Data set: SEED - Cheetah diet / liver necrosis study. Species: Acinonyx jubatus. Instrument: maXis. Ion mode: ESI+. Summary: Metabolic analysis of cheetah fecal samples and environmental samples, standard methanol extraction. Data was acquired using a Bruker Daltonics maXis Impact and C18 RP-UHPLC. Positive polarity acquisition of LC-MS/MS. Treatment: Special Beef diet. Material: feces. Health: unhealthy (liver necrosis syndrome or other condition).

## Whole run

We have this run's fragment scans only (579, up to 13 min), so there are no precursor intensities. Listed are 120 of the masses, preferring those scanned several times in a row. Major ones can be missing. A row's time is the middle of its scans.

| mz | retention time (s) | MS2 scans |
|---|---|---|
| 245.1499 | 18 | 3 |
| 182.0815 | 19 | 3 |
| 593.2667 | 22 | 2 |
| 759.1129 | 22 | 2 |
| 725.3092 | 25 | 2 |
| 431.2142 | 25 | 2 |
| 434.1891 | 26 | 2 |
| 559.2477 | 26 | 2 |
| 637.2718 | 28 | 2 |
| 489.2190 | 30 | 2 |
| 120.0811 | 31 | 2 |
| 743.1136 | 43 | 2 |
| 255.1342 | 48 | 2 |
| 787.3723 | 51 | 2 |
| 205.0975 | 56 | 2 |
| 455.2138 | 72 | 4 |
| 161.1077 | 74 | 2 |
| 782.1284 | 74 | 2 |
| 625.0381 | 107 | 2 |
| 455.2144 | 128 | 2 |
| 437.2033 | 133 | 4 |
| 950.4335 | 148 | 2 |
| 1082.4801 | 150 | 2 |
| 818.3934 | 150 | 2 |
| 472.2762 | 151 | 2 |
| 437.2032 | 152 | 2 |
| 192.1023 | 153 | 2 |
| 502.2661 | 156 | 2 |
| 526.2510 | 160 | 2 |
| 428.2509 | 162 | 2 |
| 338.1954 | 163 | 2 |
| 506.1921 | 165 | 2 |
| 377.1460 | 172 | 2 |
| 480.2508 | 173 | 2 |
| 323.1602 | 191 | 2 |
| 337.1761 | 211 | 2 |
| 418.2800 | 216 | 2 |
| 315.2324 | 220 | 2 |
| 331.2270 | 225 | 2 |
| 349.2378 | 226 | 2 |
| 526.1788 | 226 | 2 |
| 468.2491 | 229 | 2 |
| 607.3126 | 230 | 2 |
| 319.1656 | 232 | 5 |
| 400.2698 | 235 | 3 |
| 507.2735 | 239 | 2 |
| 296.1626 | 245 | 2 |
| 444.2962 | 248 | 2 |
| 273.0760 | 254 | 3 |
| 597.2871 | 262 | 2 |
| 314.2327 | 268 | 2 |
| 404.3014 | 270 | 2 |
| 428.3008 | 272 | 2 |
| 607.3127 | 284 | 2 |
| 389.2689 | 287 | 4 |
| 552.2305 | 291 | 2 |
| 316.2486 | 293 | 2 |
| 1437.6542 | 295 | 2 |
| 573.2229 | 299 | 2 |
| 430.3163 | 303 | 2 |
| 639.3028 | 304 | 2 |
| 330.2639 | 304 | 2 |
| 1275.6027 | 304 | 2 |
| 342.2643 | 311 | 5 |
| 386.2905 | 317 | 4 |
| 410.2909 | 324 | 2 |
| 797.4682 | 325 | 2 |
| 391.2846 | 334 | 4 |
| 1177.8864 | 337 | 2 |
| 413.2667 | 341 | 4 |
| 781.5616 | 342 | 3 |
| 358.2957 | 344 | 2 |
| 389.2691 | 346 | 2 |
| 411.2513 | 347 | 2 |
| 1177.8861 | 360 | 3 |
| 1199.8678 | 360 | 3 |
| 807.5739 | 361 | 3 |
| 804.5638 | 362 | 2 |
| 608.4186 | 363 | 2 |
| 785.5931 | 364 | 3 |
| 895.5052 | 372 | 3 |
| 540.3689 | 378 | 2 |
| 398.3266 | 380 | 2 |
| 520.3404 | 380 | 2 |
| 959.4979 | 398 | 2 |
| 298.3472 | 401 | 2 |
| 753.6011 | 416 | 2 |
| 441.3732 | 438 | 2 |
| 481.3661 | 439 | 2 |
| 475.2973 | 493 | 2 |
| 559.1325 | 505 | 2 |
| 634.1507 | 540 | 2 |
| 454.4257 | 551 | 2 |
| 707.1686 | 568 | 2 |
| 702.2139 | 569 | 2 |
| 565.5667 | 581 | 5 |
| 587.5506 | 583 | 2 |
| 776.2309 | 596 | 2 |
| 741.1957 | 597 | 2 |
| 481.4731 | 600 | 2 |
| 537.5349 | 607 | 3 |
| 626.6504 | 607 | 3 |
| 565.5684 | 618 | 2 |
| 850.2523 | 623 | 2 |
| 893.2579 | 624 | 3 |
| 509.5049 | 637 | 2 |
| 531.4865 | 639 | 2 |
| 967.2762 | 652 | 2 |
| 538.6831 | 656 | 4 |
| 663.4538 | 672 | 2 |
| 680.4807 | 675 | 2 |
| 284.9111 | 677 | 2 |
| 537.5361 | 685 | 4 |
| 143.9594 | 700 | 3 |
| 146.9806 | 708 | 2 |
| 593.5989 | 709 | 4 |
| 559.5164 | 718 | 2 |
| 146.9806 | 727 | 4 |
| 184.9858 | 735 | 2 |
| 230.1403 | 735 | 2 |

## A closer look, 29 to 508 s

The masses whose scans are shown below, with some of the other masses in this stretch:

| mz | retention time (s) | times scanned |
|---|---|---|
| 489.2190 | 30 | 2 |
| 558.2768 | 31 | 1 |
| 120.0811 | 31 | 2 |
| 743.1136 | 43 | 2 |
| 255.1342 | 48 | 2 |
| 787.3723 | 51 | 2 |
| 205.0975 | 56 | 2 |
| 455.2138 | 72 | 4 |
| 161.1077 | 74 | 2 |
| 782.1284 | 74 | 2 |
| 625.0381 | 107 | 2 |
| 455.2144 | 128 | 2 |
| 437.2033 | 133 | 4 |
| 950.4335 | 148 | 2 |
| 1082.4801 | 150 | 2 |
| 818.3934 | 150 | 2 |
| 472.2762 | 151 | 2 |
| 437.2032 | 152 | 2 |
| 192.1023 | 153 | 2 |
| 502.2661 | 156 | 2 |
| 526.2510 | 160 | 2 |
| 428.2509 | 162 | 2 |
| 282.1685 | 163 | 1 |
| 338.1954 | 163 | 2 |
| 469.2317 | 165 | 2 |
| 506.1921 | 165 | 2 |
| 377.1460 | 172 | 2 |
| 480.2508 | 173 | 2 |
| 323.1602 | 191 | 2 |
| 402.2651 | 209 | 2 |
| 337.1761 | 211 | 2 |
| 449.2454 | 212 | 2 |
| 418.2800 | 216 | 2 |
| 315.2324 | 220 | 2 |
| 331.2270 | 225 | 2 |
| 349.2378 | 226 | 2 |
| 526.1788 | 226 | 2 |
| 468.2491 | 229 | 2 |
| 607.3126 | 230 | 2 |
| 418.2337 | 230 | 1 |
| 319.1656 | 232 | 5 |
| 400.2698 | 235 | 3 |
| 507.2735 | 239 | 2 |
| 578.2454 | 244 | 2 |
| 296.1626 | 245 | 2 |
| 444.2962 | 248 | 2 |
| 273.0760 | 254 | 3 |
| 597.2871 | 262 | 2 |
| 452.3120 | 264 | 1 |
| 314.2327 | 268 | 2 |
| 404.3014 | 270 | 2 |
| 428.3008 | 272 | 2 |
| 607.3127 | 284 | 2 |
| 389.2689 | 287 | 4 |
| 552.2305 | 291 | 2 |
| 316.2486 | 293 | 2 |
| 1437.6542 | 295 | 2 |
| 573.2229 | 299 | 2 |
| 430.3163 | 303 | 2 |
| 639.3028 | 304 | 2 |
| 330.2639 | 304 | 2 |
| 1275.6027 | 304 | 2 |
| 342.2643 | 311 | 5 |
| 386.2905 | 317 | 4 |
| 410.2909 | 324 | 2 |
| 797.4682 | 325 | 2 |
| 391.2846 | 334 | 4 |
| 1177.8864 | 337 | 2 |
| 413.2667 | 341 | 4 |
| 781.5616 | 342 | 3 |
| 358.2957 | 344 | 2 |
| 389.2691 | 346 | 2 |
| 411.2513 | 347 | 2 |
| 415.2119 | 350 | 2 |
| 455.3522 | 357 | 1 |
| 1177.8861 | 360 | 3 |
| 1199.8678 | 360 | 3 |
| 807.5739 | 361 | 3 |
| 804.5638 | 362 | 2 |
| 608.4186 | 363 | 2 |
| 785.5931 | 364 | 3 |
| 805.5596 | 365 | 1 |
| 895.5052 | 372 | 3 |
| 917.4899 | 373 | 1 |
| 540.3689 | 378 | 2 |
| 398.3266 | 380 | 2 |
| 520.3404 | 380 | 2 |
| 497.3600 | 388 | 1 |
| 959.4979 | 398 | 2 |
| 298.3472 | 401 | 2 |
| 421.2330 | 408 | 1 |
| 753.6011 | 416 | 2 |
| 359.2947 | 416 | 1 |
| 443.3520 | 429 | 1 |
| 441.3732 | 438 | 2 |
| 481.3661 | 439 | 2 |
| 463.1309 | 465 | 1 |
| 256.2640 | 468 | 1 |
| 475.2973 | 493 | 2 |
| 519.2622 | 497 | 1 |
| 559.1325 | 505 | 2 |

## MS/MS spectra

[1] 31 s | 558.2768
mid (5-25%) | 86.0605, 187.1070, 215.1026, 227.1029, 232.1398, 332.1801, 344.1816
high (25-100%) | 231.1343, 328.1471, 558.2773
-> Low-mass fragments fit 86.0605 C4H8NO+.

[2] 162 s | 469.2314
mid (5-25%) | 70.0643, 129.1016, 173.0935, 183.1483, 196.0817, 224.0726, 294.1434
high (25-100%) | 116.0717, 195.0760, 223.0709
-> Best ion formula, uncertain: C21H33N4O8+. This scan alone may not settle the call. (p = 0.66).
Assigned peaks: 70.0643: C4H8N+ | 116.0717: C5H10NO2+ | 129.1016: C6H13N2O+ | 195.0760: C9H11N2O3+ | 223.0709: C10H11N2O4+

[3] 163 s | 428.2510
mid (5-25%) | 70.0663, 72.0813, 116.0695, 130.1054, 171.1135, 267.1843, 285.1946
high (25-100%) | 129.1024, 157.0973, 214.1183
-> Tentatively CC(C)C(NC(=O)CN)C(=O)NCC(=O)NC(C(=O)N1CCCC1C(=O)O)C(C)C or a related isomer (C19H33N5O6, [M+H]+). (p = 0.60).
Assigned peaks: 72.0813: C4H10N+ | 129.1024: C6H13N2O+ | 157.0973: C7H13N2O2+ | 171.1135: C8H15N2O2+ | 214.1183: C9H16N3O3+ | 267.1843: C15H25NO3+•

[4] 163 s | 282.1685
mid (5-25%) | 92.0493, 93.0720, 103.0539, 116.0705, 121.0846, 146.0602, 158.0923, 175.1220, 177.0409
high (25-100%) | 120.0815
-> Low-mass fragments fit 116.0705 C5H10NO2+, 103.0539 C8H7+, 92.0493 C6H6N+.

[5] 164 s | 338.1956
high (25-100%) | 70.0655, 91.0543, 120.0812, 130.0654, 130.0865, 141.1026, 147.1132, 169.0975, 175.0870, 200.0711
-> Low-mass fragments fit 147.1132 C6H15N2O2+, 141.1026 C7H13N2O+, 130.0865 C6H12NO2+, 130.0654 C9H8N+, 120.0812 C8H10N+, 91.0543 C7H7+, 70.0655 C4H8N+. Commonly read as 130.0654 (indole methylene), 120.0812 (phenylalanine immonium), 91.0543 (benzyl or tropylium), though other structures fit.

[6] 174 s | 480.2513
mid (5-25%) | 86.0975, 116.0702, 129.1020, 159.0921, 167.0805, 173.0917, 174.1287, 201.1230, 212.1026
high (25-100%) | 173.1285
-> Low-mass fragments fit 174.1287 C12H16N+, 159.0921 C10H11N2+.

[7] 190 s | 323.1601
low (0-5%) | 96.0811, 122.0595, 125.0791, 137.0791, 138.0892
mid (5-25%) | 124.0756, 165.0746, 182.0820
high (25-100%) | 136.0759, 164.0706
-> Best ion formula, uncertain: C16H23N2O5+. (p = 0.51).
Assigned peaks: 124.0756: C7H10NO+ | 136.0759: C8H10NO+ | 164.0706: C9H10NO2+ | 182.0820: C9H12NO3+

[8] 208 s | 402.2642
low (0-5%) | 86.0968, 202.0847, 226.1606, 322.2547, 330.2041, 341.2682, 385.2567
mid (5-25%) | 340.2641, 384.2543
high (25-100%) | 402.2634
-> C24H36NO4+; most likely C24H35NO4 as [M+H]+. No structure assigned. (p = 0.85).
Assigned peaks: 86.0968: C5H12N+ | 322.2547: C23H32N+ | 340.2641: C23H34NO+ | 384.2543: C24H34NO3+ | 402.2634: C24H36NO4+ precursor

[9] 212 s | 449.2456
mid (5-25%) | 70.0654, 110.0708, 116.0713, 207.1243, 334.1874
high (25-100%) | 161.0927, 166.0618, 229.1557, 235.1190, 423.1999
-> Likely magnesium adduct ion: MgC17H37N4O8+. (p = 0.81)

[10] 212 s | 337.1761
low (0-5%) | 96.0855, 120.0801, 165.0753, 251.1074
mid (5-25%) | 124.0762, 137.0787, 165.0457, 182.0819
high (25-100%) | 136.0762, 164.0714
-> Best ion formula, uncertain: C17H25N2O5+. (p = 0.54).
Assigned peaks: 124.0762: C7H10NO+ | 136.0762: C8H10NO+ | 164.0714: C9H10NO2+ | 182.0819: C9H12NO3+

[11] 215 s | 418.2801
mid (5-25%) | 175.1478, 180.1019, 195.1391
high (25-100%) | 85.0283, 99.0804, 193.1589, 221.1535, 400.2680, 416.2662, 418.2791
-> C21H40NO7+; most likely C21H39NO7 as [M+H]+. No structure assigned. (p = 0.78).
Assigned peaks: 85.0283: C4H5O2+ | 99.0804: C6H11O+ | 175.1478: C13H19+ | 180.1019: C10H14NO2+ | 193.1589: C13H21O+ | 195.1391: C12H19O2+ | 221.1535: C14H21O2+ | 418.2791: C21H40NO7+ precursor

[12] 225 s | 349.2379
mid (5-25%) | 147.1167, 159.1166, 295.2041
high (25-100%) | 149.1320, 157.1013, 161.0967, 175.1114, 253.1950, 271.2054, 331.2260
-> C21H33O4+; most likely C21H32O4 as [M+H]+. No structure assigned. (p = 0.81).
Assigned peaks: 147.1167: C11H15+ | 149.1320: C11H17+ | 157.1013: C12H13+ | 159.1166: C12H15+ | 161.0967: C11H13O+ | 175.1114: C12H15O+ | 253.1950: C19H25+ | 271.2054: C19H27O+
Candidates for C21H32O4 [M+H]+, with the chance of each: CC(=O)C1(O)CCC2C3CCC4CC(O)CCC4(C)C3C(=O)CC21C: 0.44 | Alfadolone, CC12CC(=O)C3C(CCC4CC(O)CCC43C)C1CCC2C(=O)CO: 0.30 | CC(=O)C1(O)CCC2C3CC(=O)C4CC(O)CCC4(C)C3CCC21C: 0.06 | something else: 0.20

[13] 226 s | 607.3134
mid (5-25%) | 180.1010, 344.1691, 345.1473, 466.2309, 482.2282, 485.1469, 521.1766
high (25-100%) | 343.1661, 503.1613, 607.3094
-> C33H43N4O7+; most likely C33H42N4O7 as [M+H]+. No structure assigned. (p = 0.86).
Assigned peaks: 180.1010: C8H12N4O+• | 343.1661: C19H23N2O4+ | 345.1473: C21H19N3O2+• | 482.2282: C26H32N3O6+ | 607.3094: C33H43N4O7+ precursor

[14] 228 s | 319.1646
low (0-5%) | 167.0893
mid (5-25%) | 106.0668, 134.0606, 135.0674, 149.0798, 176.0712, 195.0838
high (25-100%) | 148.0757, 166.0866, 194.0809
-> C17H23N2O4+; most likely C17H22N2O4 as [M+H]+. No structure assigned. (p = 0.88).
Assigned peaks: 134.0606: C8H8NO+ | 148.0757: C9H10NO+ | 166.0866: C9H12NO2+ | 176.0712: C10H10NO2+ | 194.0809: C10H12NO3+

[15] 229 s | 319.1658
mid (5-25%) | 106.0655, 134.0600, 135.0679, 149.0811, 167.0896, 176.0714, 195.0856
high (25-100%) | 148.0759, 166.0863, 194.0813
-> C17H23N2O4+; most likely C17H22N2O4 as [M+H]+. No structure assigned. (p = 0.88).
Assigned peaks: 106.0655: C7H8N+ | 134.0600: C8H8NO+ | 148.0759: C9H10NO+ | 166.0863: C9H12NO2+ | 176.0714: C10H10NO2+ | 194.0813: C10H12NO3+

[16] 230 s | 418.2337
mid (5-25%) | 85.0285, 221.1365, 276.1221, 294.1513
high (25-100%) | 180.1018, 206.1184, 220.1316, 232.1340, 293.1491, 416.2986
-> Low-mass fragments fit 85.0285 C4H5O2+.

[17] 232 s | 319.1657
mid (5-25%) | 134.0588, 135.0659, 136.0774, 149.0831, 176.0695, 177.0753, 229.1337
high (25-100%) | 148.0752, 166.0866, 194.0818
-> C17H23N2O4+; most likely C17H22N2O4 as [M+H]+. No structure assigned. (p = 0.86).
Assigned peaks: 135.0659: C5H11O4+ | 148.0752: C9H10NO+ | 149.0831: C9H11NO+• | 166.0866: C9H12NO2+ | 194.0818: C10H12NO3+ | 229.1337: C14H17N2O+

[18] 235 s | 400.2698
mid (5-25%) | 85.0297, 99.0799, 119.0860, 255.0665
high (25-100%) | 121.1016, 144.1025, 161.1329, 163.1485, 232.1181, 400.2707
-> Best ion formula, uncertain: C21H38NO6+. (p = 0.69).
Assigned peaks: 99.0799: C6H11O+ | 119.0860: C9H11+ | 121.1016: C9H13+ | 144.1025: C7H14NO2+ | 161.1329: C12H17+ | 163.1485: C12H19+ | 232.1181: C10H18NO5+ | 400.2707: C21H38NO6+ precursor

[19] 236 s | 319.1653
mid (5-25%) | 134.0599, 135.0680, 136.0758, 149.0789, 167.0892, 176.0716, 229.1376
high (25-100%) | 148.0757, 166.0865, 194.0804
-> C17H23N2O4+; most likely C17H22N2O4 as [M+H]+. No structure assigned. (p = 0.88).
Assigned peaks: 134.0599: C8H8NO+ | 136.0758: C8H10NO+ | 148.0757: C9H10NO+ | 166.0865: C9H12NO2+ | 176.0716: C10H10NO2+

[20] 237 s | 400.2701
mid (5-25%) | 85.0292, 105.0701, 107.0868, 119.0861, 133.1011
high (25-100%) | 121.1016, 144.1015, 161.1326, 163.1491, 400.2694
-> Tentatively the lipid CAR 14:2;O2 (C21H37NO6, [M+H]+). (p = 0.56).
Assigned peaks: 85.0292: C4H5O2+ | 105.0701: C8H9+ | 119.0861: C9H11+ | 121.1016: C9H13+ | 133.1011: C10H13+ | 144.1015: C7H14NO2+ | 161.1326: C12H17+ | 163.1491: C12H19+ | 400.2694: C21H38NO6+ precursor

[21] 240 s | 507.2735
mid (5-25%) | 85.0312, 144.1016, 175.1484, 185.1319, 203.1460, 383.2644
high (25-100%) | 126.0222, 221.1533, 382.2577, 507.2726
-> Best ion formula, uncertain: C23H43N2O8S+. (p = 0.51).
Assigned peaks: 126.0222: C2H8NO3S+ | 144.1016: C7H14NO2+ | 175.1484: C13H19+ | 203.1460: C11H23OS+ | 221.1533: C14H21O2+ | 383.2644: C18H39O8+ | 507.2726: C23H43N2O8S+ precursor

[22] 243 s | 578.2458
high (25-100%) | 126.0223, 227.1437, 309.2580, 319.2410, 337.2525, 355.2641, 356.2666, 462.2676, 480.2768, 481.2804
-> C26H44NO9S2+; most likely C26H43NO9S2 as [M+H]+. No structure assigned. (p = 0.91). Likely class: Steroids and steroid derivatives.
Assigned peaks: 126.0223: C2H8NO3S+ | 227.1437: C16H19O+ | 309.2580: C23H33+ | 337.2525: C24H33O+ | 355.2641: C24H35O2+
Candidates for C26H43NO9S2 [M+H]+, with the chance of each: CC(CCC(=O)NCCS(=O)(=O)O)C1CCC2C3CCC4CC(OS(=O)(=O)O)CCC4(C)C3CC(=O)C12C (in silico): 0.15 | something else: 0.85

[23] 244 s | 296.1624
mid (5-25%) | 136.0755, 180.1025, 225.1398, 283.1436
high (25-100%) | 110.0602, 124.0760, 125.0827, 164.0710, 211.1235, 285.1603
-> Low-mass fragments fit 125.0827 C5H9N4+, 124.0760 C7H10NO+, 110.0602 C6H8NO+.

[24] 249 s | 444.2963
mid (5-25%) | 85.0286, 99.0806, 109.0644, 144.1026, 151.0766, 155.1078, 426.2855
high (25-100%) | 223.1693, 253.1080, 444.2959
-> Best ion formula, uncertain: C23H42NO7+. (p = 0.59).
Assigned peaks: 85.0286: C4H5O2+ | 99.0806: C6H11O+ | 109.0644: C7H9O+ | 144.1026: C7H14NO2+ | 151.0766: C9H11O2+ | 155.1078: C9H15O2+ | 223.1693: C14H23O2+ | 426.2855: C23H40NO6+ | 444.2959: C23H42NO7+ precursor

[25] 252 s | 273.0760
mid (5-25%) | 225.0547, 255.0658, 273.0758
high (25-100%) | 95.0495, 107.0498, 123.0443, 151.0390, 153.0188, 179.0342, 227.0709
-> Tentatively BIDD:ER0071, O=C1c2c(O)cc(O)cc2OCC1c1ccc(O)cc1 (C15H12O5, [M+H]+). (p = 0.52).
Assigned peaks: 95.0495: C6H7O+ | 107.0498: C7H7O+ | 123.0443: C7H7O2+ | 151.0390: C8H7O3+ | 153.0188: C7H5O4+ | 179.0342: C9H7O4+ | 225.0547: C14H9O3+ | 227.0709: C14H11O3+ | 255.0658: C15H11O4+ | 273.0758: C15H13O5+ precursor
Candidates for C15H12O5 [M+H]+, with the chance of each: BIDD:ER0071, O=C1c2c(O)cc(O)cc2OCC1c1ccc(O)cc1: 0.52 | 6-Hydroxydihydrodaidzein, O=C1c2cc(O)c(O)cc2OCC1c1ccc(O)cc1: 0.18 | 8-Hydroxydihydrodaidzein, O=C1c2ccc(O)c(O)c2OCC1c1ccc(O)cc1: 0.05 | 7,8-dihydroxy-3-(4-hydroxyphenyl)-3,4-dihydrochromen-2-one, O=C1Oc2c(ccc(O)c2O)CC1c1ccc(O)cc1: 0.04 | something else: 0.21

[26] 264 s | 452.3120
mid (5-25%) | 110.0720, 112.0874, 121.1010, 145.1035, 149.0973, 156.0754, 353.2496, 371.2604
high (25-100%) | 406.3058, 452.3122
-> Best ion formula, uncertain: C24H42N3O5+. (p = 0.79).
Assigned peaks: 110.0720: C5H8N3+ | 112.0874: C5H10N3+ | 121.1010: C9H13+ | 149.0973: C10H13O+ | 406.3058: C23H40N3O3+ | 452.3122: C24H42N3O5+ precursor

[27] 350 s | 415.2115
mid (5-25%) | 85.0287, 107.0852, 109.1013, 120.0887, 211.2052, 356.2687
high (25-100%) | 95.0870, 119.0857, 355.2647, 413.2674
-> The ion is C24H31O6+.

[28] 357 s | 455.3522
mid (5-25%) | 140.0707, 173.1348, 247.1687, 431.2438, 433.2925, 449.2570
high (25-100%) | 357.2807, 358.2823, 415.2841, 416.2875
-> Low-mass fragments fit 140.0707 C7H10NO2+.

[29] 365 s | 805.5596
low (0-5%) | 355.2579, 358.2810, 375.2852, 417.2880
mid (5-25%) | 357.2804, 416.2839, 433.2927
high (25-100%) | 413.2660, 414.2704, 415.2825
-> Tentatively CC(CCC(=O)O)C1CCC2C3C(O)CC4CC(OC(=O)CCC(C)C5CCC6C7C(O)CC8CC(O)CCC8(C)C7CC(O)C56C)CCC4(C)C3CCC12C or a related isomer (C48H78O8, [M+Na]+). Another ion of the same compound would help confirm this. (p = 0.51).
Assigned peaks: 357.2804: C24H37O2+ | 413.2660: C24H38NaO4+ | 415.2825: C24H40NaO4+ | 433.2927: C24H42NaO5+

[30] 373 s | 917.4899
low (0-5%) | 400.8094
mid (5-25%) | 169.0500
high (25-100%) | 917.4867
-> C47H74NaO16+; most likely C47H74O16 as [M+Na]+. No structure assigned. Another ion of the same compound would help confirm this. (p = 0.75).
Assigned peaks: 169.0500: C8H9O4+ | 917.4867: C47H74NaO16+ precursor

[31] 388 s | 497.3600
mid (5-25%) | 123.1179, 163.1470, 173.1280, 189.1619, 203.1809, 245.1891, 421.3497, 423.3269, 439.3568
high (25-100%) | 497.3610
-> Best ion formula, uncertain: C30H50NaO4+. (p = 0.75).
Assigned peaks: 123.1179: C9H15+ | 245.1891: C15H26NaO+ | 423.3269: C29H43O2+ | 497.3610: C30H50NaO4+ precursor

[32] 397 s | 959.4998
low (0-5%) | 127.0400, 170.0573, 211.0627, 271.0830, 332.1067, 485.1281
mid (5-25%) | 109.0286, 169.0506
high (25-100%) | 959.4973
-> C49H76NaO17+; most likely C49H76O17 as [M+Na]+. No structure assigned. Another ion of the same compound would help confirm this. (p = 0.83).
Assigned peaks: 109.0286: C6H5O2+ | 127.0400: C6H7O3+ | 169.0506: C8H9O4+ | 170.0573: C8H10O4+• | 959.4973: C49H76NaO17+ precursor

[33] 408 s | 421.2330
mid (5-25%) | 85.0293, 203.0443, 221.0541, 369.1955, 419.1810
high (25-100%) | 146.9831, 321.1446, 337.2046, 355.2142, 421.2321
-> Tentatively Tri(butoxyethyl)phosphate, CCCCOCCOP(=O)(OCCOCCCC)OCCOCCCC (C18H39O7P, [M+Na]+). (p = 0.69). Likely class: Organic phosphoric acids and derivatives. This scan alone may not settle the call.
Assigned peaks: 85.0293: C4H5O2+ | 146.9831: C2H5NaO4P+ | 203.0443: C6H13NaO4P+ | 321.1446: C12H27NaO6P+ | 421.2321: C18H39NaO7P+ precursor
Candidates for C18H39O7P [M+Na]+, with the chance of each: Tri(butoxyethyl)phosphate, CCCCOCCOP(=O)(OCCOCCCC)OCCOCCCC: 0.69 | tris[2-(2-methylpropoxy)ethyl] phosphate, CC(C)COCCOP(=O)(OCCOCC(C)C)OCCOCC(C)C: 0.08 | something else: 0.23

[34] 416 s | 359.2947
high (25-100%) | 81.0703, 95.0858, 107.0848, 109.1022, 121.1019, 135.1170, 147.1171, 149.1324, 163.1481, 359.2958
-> Tentatively Lithocholic acid, CC(CCC(=O)O)C1CCC2C3CCC4CC(O)CCC4(C)C3CCC12C (C24H40O3, [M+H-H2O]+). (p = 0.59).
Assigned peaks: 81.0703: C6H9+ | 95.0858: C7H11+ | 107.0848: C8H11+ | 109.1022: C8H13+ | 121.1019: C9H13+ | 135.1170: C10H15+ | 147.1171: C11H15+ | 149.1324: C11H17+ | 163.1481: C12H19+ | 359.2958: C24H39O2+ precursor
Candidates for C24H40O3 [M+H-H2O]+, with the chance of each: Lithocholic acid, CC(CCC(=O)O)C1CCC2C3CCC4CC(O)CCC4(C)C3CCC12C: 0.59 | CC(CCC(=O)O)C1CCC2C3CCC4CCCC(O)C4(C)C3CCC12C: 0.04 | 7alpha-Hydroxy-5beta-cholan-24-oic Acid, CC(CCC(=O)O)C1CCC2C3C(O)CC4CCCCC4(C)C3CCC12C: 0.03 | something else: 0.34

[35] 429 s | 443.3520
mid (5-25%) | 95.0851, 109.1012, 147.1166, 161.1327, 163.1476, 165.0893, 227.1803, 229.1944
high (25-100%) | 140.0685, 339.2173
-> The ion is C29H47O3+. This scan alone may not settle the call. Much of the strong signal is not assigned to this ion.

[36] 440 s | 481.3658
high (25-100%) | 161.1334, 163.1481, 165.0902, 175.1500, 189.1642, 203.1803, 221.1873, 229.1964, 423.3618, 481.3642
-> C30H50NaO3+; most likely C30H50O3 as [M+Na]+. No structure assigned. (p = 0.85).
Assigned peaks: 161.1334: C12H17+ | 163.1481: C12H19+ | 189.1642: C14H21+ | 203.1803: C15H23+ | 221.1873: C13H26NaO+ | 229.1964: C17H25+ | 481.3642: C30H50NaO3+ precursor

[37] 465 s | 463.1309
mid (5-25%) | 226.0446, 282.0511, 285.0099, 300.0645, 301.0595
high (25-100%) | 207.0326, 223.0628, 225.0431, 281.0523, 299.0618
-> Not annotated.

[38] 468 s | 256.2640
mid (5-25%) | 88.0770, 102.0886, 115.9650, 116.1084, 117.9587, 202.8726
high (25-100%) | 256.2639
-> The ion is C16H34NO+.

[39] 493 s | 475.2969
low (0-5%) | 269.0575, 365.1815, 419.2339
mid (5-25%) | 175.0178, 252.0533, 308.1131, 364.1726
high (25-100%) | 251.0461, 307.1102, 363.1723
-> C28H44O4P+; most likely C28H43O4P as [M+H]+. No structure assigned. (p = 0.90).
Assigned peaks: 307.1102: C16H20O4P+ | 363.1723: C20H28O4P+ | 419.2339: C24H36O4P+

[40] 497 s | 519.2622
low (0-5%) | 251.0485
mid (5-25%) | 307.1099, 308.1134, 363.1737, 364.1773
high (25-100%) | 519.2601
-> Elutes with scan 39, and the two masses fit one molecule, C28H43O4P, as [M+H]+ there and [M+2Na-H]+ here. From this scan alone: Best ion formula, uncertain: C32H36N2NaO3+. Another ion of the same compound would help confirm this. (p = 0.77).
Assigned peaks: 307.1099: C21H16NaO+ | 308.1134: C16H17N2NaO3+• | 519.2601: C32H36N2NaO3+ precursor

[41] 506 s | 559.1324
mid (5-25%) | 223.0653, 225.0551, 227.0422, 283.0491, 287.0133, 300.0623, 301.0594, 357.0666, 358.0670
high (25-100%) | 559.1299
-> Likely siloxane background ion. This scan alone may not settle the call. (p = 0.93)

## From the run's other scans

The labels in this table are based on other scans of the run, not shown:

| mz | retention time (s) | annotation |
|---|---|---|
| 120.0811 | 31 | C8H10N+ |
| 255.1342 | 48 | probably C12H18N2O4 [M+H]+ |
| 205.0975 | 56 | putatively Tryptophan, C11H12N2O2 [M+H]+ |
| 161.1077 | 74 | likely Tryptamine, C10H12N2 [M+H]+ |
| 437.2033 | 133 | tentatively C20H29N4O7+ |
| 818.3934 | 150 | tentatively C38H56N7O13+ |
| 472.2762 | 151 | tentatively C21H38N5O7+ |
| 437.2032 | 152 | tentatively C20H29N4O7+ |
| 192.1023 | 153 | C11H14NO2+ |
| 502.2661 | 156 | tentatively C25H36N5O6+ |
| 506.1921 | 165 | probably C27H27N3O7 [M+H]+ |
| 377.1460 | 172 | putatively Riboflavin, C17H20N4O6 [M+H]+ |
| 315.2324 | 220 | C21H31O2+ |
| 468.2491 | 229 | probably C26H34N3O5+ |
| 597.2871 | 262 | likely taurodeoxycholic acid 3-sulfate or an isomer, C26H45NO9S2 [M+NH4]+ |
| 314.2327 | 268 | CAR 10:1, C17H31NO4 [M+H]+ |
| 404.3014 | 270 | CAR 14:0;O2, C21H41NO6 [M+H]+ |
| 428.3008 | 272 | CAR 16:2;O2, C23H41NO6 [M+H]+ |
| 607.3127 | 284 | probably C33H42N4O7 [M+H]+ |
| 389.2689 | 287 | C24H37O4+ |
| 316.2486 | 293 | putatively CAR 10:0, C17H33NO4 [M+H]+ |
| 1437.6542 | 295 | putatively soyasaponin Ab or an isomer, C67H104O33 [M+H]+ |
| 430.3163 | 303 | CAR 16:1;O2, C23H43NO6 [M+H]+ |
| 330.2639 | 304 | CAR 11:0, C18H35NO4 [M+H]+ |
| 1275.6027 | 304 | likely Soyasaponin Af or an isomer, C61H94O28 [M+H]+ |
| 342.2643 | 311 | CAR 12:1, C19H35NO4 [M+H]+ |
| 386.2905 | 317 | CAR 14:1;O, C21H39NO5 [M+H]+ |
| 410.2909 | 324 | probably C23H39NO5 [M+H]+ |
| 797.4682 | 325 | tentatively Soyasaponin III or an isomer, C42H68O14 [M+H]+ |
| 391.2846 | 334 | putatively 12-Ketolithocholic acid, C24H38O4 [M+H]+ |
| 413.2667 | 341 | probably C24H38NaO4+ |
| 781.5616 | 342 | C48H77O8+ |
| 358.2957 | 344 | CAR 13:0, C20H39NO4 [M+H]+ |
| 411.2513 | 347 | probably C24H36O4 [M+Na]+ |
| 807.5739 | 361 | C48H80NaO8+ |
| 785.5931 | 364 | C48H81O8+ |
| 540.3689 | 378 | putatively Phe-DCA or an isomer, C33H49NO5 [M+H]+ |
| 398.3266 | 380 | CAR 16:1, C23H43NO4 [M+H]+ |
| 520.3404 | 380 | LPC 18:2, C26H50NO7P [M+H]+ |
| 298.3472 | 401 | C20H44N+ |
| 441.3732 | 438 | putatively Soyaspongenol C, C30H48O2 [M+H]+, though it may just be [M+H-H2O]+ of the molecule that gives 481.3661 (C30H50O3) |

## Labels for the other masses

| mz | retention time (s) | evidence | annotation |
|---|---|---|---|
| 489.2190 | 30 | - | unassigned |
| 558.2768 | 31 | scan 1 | unassigned |
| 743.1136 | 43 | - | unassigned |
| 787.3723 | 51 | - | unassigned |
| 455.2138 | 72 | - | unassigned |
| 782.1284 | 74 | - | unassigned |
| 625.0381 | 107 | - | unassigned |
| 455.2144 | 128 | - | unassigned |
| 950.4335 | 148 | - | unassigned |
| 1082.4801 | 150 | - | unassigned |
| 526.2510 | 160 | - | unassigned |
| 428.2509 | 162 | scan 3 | tentatively CC(C)C(NC(=O)CN)C(=O)NCC(=O)NC(C(=O)N1CCCC1C(=O)O)C(C)C or an isomer, C19H33N5O6 [M+H]+ |
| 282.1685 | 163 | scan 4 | unassigned |
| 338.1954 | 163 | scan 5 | unassigned |
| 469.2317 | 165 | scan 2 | tentatively C21H33N4O8+ |
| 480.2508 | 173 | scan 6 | unassigned |
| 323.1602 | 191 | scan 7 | tentatively C16H23N2O5+ |
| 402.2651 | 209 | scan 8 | probably C24H35NO4 [M+H]+ |
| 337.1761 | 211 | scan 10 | tentatively C17H25N2O5+ |
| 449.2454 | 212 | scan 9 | probably a magnesium adduct ion |
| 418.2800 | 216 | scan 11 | probably C21H39NO7 [M+H]+ |
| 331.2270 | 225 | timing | probably [M+H-H2O]+ of the molecule that gives 349.2378 (C21H32O4) |
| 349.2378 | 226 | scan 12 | probably C21H32O4 [M+H]+ |
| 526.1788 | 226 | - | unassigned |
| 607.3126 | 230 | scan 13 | probably C33H42N4O7 [M+H]+ |
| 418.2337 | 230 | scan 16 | unassigned |
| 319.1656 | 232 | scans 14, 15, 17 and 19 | probably C17H22N2O4 [M+H]+ |
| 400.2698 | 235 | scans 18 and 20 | tentatively CAR 14:2;O2, C21H37NO6 [M+H]+ |
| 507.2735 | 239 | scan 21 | tentatively C23H43N2O8S+ |
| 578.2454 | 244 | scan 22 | probably C26H43NO9S2 [M+H]+ |
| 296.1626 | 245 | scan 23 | unassigned |
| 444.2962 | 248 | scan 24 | tentatively C23H42NO7+ |
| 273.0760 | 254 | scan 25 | tentatively BIDD:ER0071, C15H12O5 [M+H]+ |
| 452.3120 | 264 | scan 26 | tentatively C24H42N3O5+ |
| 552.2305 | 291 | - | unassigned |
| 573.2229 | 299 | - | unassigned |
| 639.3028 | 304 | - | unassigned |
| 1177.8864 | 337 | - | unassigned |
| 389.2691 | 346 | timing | probably [M+H]+ of the molecule that gives 411.2513 (C24H36O4) |
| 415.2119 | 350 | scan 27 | probably C24H31O6+ |
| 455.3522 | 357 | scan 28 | unassigned |
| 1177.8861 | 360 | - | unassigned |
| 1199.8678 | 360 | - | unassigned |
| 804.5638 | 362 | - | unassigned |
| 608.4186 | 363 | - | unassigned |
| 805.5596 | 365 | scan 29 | tentatively CC(CCC(=O)O)C1CCC2C3C(O)CC4CC(OC(=O)CCC(C)C5CCC6C7C(O)CC8CC(O)CCC8(C)C7CC(O)C56C)CCC4(C)C3CCC12C or an isomer, C48H78O8 [M+Na]+ |
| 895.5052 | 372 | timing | probably [M+H]+ of the molecule that gives 917.4899 (C47H74O16) |
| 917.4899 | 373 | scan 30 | probably C47H74O16 [M+Na]+ |
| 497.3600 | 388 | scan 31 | tentatively C30H50NaO4+ |
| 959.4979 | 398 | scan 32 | probably C49H76O17 [M+Na]+ |
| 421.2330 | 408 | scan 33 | tentatively Tri(butoxyethyl)phosphate, C18H39O7P [M+Na]+, usually a lab contaminant |
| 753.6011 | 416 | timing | probably [2M+H]+ of the molecule that gives 359.2947 (tentatively Lithocholic acid) |
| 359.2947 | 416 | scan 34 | tentatively Lithocholic acid, C24H40O3 [M+H-H2O]+ |
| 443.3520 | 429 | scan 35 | probably C29H47O3+ (the spectrum may be mixed) |
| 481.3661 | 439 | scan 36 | probably C30H50O3 [M+Na]+ |
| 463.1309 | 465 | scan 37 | unassigned |
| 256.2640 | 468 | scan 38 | probably C16H34NO+ |
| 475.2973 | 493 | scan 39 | probably C28H43O4P [M+H]+ |
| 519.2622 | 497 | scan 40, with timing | tentatively C32H36N2NaO3+, though it may just be [M+2Na-H]+ of the molecule that gives 475.2973 (C28H43O4P) |
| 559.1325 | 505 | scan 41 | probably a siloxane background ion |

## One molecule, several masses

- At 226 s, 2 masses probably come from one molecule, C21H32O4: 349.2378 [M+H]+ and 331.2270 [M+H-H2O]+.
- At 347 s, 2 masses probably come from one molecule, C24H36O4: 411.2513 [M+Na]+ and 389.2691 [M+H]+.
- At 373 s, 2 masses probably come from one molecule, C47H74O16: 917.4899 [M+Na]+ and 895.5052 [M+H]+.
- At 416 s, 2 masses probably come from one molecule, tentatively Lithocholic acid (C24H40O3): 359.2947 [M+H-H2O]+ and 753.6011 [2M+H]+.